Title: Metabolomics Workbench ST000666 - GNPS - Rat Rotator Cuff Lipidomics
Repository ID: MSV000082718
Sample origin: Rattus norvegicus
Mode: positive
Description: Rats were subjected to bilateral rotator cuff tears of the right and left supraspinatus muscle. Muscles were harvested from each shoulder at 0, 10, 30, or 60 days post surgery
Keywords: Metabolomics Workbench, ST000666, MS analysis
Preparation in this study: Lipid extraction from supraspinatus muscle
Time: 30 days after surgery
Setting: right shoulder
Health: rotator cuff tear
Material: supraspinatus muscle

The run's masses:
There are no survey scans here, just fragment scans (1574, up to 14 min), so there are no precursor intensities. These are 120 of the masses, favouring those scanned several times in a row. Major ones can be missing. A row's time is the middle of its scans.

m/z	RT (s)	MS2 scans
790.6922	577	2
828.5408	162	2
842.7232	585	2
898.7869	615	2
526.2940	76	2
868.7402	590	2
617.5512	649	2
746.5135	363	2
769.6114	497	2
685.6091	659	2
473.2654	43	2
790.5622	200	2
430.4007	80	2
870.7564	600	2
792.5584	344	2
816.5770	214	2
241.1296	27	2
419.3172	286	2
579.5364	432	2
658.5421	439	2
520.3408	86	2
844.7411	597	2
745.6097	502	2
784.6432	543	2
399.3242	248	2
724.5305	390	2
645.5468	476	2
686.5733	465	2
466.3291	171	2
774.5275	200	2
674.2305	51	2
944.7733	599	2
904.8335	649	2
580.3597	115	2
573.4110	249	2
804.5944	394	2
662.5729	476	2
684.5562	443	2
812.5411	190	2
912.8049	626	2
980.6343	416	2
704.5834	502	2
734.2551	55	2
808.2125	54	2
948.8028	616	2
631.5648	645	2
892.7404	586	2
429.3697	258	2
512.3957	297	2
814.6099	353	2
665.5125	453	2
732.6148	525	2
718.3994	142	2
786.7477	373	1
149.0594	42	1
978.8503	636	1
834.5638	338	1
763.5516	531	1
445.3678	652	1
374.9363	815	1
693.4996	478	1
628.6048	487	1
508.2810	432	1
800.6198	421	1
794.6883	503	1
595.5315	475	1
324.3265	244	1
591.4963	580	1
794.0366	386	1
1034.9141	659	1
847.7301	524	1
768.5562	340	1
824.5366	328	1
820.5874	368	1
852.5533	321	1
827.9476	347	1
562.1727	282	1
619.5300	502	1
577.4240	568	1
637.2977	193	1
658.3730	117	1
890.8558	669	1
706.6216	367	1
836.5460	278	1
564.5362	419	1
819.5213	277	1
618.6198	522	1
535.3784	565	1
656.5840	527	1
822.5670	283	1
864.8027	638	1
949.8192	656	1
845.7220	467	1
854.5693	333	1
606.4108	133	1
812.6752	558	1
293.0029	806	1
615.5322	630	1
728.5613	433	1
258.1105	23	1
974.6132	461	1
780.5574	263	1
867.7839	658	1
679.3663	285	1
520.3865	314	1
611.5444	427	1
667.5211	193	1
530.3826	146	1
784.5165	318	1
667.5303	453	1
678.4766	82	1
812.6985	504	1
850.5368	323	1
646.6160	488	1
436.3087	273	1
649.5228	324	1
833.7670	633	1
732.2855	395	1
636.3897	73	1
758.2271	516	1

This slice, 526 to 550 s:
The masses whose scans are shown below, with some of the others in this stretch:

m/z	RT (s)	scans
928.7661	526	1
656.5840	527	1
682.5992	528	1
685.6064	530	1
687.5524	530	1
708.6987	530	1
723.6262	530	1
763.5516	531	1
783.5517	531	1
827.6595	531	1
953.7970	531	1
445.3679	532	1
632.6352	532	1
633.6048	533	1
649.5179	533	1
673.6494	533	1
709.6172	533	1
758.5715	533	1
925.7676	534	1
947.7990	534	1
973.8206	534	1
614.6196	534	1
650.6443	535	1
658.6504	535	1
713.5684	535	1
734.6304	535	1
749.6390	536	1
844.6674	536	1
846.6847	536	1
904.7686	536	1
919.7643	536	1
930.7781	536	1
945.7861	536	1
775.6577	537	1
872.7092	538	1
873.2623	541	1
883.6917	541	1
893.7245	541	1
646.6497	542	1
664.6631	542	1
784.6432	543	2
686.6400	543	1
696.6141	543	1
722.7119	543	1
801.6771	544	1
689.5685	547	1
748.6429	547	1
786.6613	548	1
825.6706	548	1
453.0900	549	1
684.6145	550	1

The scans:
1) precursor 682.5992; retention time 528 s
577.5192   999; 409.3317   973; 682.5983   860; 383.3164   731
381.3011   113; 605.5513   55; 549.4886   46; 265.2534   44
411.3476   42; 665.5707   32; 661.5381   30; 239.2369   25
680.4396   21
Lipid: TG 38:1 (C41H76O6, [M+NH4]+).
Annotated peaks: 682.5983: C41H80NO6+ (precursor); 605.5513: C39H73O4+ loss of C2H7NO2; 577.5192: C37H69O4+; 549.4886: C35H65O4+; 411.3476: C25H47O4+; 409.3317: C25H45O4+; 383.3164: C23H43O4+; 381.3011: C23H41O4+; 265.2534: C18H33O+

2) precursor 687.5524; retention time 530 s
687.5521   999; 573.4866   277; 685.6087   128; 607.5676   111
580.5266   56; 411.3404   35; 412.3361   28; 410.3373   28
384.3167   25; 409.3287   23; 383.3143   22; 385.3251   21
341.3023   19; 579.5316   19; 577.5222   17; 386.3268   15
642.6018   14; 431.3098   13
Comes out with scan 1, and together they fit one molecule, C41H76O6, as [M+NH4]+ there and [M+Na]+ here. The ion is then C41H76NaO6+.
Annotated peaks: 687.5521: C41H76NaO6+ (precursor); 579.5316: C35H72NaO4+; 577.5222: C37H69O4+; 409.3287: C23H46NaO4+

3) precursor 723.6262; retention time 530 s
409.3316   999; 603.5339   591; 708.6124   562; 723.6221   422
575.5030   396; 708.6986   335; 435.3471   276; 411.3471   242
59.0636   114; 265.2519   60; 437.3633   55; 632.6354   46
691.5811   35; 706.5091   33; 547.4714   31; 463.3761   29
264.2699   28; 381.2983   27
Best ion formula, uncertain: C43H83N2O6+. This ion alone may not settle the call. (p = 0.89).
Annotated peaks: 723.6221: C43H83N2O6+ (precursor); 632.6354: C42H82NO2+ loss of CHNO4; 437.3633: C27H49O4+; 435.3471: C27H47O4+; 411.3471: C25H47O4+; 409.3316: C25H45O4+; 265.2519: C18H33O+

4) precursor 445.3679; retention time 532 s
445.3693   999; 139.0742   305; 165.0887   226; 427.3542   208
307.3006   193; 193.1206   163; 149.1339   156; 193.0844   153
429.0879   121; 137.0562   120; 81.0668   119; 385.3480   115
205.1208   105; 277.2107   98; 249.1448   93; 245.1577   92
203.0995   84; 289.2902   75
Best ion formula, uncertain: C29H49O3+.

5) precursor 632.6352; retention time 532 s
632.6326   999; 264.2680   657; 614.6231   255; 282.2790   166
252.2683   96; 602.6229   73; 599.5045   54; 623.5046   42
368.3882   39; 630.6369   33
Ion formula C42H82NO2+; adduct and structure open. (p = 1.00).
Annotated peaks: 632.6326: C42H82NO2+ (precursor); 614.6231: C42H80NO+ loss of H2O; 602.6229: C41H80NO+ loss of CH2O; 368.3882: C24H50NO+; 282.2790: C18H36NO+; 264.2680: C18H34N+; 252.2683: C17H34N+

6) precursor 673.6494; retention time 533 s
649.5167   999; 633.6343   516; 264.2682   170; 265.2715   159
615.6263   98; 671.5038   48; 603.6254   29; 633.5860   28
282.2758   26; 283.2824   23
Likely inorganic or metal-containing ion. (p = 0.65)

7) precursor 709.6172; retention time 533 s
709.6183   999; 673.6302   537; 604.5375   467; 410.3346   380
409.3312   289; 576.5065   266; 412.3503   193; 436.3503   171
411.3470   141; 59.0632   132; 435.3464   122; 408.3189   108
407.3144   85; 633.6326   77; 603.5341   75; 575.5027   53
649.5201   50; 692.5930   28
Best ion formula, uncertain: C43H82NO6+. The selected precursor is its M+1 isotope peak.

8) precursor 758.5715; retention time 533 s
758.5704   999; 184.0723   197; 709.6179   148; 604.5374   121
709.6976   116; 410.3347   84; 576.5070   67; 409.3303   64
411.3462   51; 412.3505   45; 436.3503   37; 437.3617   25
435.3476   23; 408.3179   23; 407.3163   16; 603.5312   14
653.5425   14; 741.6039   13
[M+H]+ of PC 34:2, C42H80NO8P (rule-based lipid annotation).
Annotated peaks: 758.5704: C42H81NO8P+ (precursor); 437.3617: C27H49O4+; 435.3476: C27H47O4+; 411.3462: C25H47O4+; 409.3303: C25H45O4+; 407.3163: C25H43O4+

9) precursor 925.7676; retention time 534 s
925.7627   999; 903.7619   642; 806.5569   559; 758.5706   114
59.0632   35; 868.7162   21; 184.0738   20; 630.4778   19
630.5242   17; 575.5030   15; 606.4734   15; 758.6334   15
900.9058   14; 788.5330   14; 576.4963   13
Best ion formula, uncertain: C57H101N2O7+. This ion alone may not settle the call. Much of the strong signal is not assigned to this ion.

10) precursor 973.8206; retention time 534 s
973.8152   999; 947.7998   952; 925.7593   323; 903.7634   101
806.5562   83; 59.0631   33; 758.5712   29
Best ion formula, uncertain: C59H109N2O8+. This ion alone may not settle the call. (p = 0.54).
Annotated peaks: 973.8152: C59H109N2O8+ (precursor); 947.7998: C57H107N2O8+ loss of C2H2; 925.7593: C57H101N2O7+; 903.7634: C56H103O8+ loss of C3H6N2

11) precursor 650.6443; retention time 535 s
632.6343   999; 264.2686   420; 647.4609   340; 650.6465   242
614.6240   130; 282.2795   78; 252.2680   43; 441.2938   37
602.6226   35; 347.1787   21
Fragments are those of a ceramide. Mass fits Cer 18:1;O2/24:0, C42H83NO3, as [M+H]+. Double-bond positions are not determined.
Annotated peaks: 650.6465: C42H84NO3+ (precursor); 632.6343: C42H82NO2+ loss of H2O; 614.6240: C42H80NO+ loss of 2 H2O; 282.2795: C18H36NO+; 264.2686: C18H34N+; 252.2680: C17H34N+

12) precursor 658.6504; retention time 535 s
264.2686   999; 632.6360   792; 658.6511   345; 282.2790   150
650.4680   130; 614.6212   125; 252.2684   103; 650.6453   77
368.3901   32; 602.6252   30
Best ion formula, uncertain: C44H84NO2+. A better scan would help confirm this. (p = 0.83).
Annotated peaks: 658.6511: C44H84NO2+ (precursor); 632.6360: C42H82NO2+ loss of C2H2; 614.6212: C42H80NO+ loss of C2H4O; 282.2790: C18H36NO+; 264.2686: C18H34N+; 252.2684: C17H34N+

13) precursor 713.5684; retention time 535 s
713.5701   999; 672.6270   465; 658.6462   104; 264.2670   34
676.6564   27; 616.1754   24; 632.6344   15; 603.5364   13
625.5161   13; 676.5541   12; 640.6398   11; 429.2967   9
Best ion formula, uncertain: C43H78NaO6+. This ion alone may not settle the call.

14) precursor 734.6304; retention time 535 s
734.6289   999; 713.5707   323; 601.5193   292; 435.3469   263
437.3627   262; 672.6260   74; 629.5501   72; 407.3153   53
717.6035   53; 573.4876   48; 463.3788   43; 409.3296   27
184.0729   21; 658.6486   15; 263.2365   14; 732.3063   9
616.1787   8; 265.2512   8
[M+NH4]+ of TG 42:3, C45H80O6 (rule-based lipid annotation). Only the total of carbons and double bonds is known.
Annotated peaks: 734.6289: C45H84NO6+ (precursor); 717.6035: C45H81O6+ loss of NH3; 629.5501: C41H73O4+; 601.5193: C39H69O4+; 573.4876: C37H65O4+; 463.3788: C29H51O4+; 437.3627: C27H49O4+; 435.3469: C27H47O4+; 407.3153: C25H43O4+; 263.2365: C18H31O+

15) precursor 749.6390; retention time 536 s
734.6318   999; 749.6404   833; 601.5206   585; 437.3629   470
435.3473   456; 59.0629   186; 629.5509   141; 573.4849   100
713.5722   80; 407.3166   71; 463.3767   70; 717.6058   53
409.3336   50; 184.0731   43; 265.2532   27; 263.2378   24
Tentative formulas, best first: C45H85N2O6+, score 0.09. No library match.

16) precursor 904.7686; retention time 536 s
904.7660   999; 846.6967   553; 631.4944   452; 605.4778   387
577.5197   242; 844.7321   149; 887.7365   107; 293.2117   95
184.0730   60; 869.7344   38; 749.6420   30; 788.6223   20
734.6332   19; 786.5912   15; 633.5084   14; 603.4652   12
Best ion formula, uncertain: C55H102NO8+.
Annotated peaks: 904.7660: C55H102NO8+ (precursor); 887.7365: C55H99O8+ loss of NH3; 846.6967: C52H94O8+•; 631.4944: C39H67O6+; 605.4778: C37H65O6+; 577.5197: C37H69O4+; 293.2117: C18H29O3+

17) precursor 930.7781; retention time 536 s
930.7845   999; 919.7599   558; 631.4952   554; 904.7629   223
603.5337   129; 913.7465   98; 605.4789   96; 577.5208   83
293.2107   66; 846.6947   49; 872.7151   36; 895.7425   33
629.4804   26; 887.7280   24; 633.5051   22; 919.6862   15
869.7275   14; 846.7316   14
No confident formula. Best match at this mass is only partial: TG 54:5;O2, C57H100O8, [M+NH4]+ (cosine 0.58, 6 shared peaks).

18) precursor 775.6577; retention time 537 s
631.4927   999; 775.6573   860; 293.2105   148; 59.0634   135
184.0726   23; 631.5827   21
Ion formula C47H87N2O6+; adduct and structure open. This ion alone may not settle the call. (p = 0.90).
Annotated peaks: 775.6573: C47H87N2O6+ (precursor); 631.4927: C39H67O6+; 293.2105: C18H29O3+

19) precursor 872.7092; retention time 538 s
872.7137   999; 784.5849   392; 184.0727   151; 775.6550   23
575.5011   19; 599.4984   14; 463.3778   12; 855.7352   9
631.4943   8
Best ion formula, uncertain: C50H99NO8P+. A better scan would help confirm this.

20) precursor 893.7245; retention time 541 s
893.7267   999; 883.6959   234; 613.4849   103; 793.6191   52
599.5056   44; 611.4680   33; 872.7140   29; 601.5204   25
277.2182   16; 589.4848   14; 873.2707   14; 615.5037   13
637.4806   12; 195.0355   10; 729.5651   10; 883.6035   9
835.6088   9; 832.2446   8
Best ion formula, uncertain: C55H98NaO7+. This ion alone may not settle the call.

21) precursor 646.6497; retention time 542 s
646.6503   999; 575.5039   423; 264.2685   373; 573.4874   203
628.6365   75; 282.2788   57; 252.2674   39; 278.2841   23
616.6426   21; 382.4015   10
Best ion formula, uncertain: C43H84NO2+. A better scan would help confirm this.

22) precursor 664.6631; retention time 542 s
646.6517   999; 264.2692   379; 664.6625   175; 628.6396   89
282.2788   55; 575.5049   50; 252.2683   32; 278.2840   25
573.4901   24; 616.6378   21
[M+H]+ of Cer 18:1;O2/25:0, C43H85NO3 (rule-based lipid annotation).
Annotated peaks: 664.6625: C43H86NO3+ (precursor); 646.6517: C43H84NO2+ loss of H2O; 628.6396: C43H82NO+ loss of 2 H2O; 282.2788: C18H36NO+; 264.2692: C18H34N+

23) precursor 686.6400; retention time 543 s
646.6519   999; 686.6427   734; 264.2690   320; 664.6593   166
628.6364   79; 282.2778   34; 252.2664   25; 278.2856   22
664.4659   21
A weak lead: Cer 43:1;O2, C43H85NO3, [M+Na]+. This ion alone may not settle the call. (p = 0.53).
Annotated peaks: 686.6427: C43H85NNaO3+ (precursor); 628.6364: C41H83NNaO+ loss of C2H2O2; 264.2690: C18H34N+

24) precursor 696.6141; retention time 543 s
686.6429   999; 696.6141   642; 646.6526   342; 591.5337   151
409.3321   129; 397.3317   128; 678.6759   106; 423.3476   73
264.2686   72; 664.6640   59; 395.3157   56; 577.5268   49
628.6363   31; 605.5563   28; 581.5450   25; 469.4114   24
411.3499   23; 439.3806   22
Ion formula C42H82NO6+; adduct and structure open. A better scan would help confirm this. Much of the strong signal is not assigned to this ion.

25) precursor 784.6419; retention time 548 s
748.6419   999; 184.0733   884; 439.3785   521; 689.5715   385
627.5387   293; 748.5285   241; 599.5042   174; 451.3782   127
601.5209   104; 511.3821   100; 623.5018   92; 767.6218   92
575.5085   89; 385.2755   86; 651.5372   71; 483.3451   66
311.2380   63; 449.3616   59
Lipid: TG 46:6 (C49H82O6, [M+NH4]+). Sum composition; the individual chains are not resolved.
Annotated peaks: 767.6218: C49H83O6+ loss of NH3; 689.5715: C43H77O6+ loss of C6H9N; 651.5372: C43H71O4+; 627.5387: C41H71O4+; 623.5018: C41H67O4+; 601.5209: C39H69O4+; 599.5042: C39H67O4+; 483.3451: C31H47O4+; 451.3782: C28H51O4+; 449.3616: C28H49O4+; 439.3785: C27H51O4+; 385.2755: C25H37O3+; 311.2380: C22H31O+

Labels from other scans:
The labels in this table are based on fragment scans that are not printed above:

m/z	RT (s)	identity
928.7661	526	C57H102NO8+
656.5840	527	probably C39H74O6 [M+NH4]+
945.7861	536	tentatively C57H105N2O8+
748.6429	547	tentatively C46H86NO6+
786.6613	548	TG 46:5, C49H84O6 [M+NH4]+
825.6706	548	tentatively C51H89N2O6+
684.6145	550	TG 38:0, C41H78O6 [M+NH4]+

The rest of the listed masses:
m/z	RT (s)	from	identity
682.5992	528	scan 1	TG 38:1, C41H76O6 [M+NH4]+
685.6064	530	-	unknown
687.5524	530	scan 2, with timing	probably [M+Na]+ of the molecule that gives 682.5992 (TG 38:1)
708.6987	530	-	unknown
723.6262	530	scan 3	tentatively C43H83N2O6+
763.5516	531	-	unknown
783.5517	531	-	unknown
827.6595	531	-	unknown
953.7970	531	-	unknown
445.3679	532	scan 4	tentatively C29H49O3+
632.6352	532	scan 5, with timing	probably [M+H-H2O]+ of the molecule that gives 650.6443 (Cer 18:1;O2/24:0)
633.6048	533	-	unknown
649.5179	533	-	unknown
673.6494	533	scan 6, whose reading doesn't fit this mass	unknown
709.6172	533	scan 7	perhaps an isotope peak of C43H82NO6+
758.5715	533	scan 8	PC 34:2, C42H80NO8P [M+H]+
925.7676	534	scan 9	tentatively C57H101N2O7+ (the spectrum may be mixed)
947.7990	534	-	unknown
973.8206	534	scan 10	tentatively C59H109N2O8+
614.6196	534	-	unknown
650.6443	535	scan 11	Cer 18:1;O2/24:0, C42H83NO3 [M+H]+
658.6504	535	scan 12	tentatively C44H84NO2+
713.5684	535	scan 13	tentatively C43H78NaO6+
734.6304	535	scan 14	TG 42:3, C45H80O6 [M+NH4]+
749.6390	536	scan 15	unknown
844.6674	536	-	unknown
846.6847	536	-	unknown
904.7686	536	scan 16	tentatively C55H102NO8+
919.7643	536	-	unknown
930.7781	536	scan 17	unknown
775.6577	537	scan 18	probably C47H87N2O6+
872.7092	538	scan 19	tentatively C50H99NO8P+
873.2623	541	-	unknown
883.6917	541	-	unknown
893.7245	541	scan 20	tentatively C55H98NaO7+
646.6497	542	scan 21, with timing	probably [M+H-H2O]+ of the molecule that gives 686.6400 (tentatively Cer 43:1;O2)
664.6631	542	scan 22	Cer 18:1;O2/25:0, C43H85NO3 [M+H]+
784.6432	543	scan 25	TG 46:6, C49H82O6 [M+NH4]+
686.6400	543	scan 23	tentatively Cer 43:1;O2, C43H85NO3 [M+Na]+
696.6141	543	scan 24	probably C42H82NO6+ (the spectrum may be mixed)
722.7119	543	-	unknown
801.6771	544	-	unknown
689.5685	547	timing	probably [M+Na]+ of the molecule that gives 684.6145 (TG 38:0)
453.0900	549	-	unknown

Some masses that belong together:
- At 528 s, 2 masses probably come from one molecule, TG 38:1 (C41H76O6): 682.5992 [M+NH4]+ and 687.5524 [M+Na]+.
- At 535 s, 2 masses probably come from one molecule, Cer 18:1;O2/24:0 (C42H83NO3): 650.6443 [M+H]+ and 632.6352 [M+H-H2O]+.
- At 543 s, 2 masses probably come from one molecule, tentatively Cer 43:1;O2 (C43H85NO3): 686.6400 [M+Na]+ and 646.6497 [M+H-H2O]+.
- At 550 s, 2 masses probably come from one molecule, TG 38:0 (C41H78O6): 684.6145 [M+NH4]+ and 689.5685 [M+Na]+.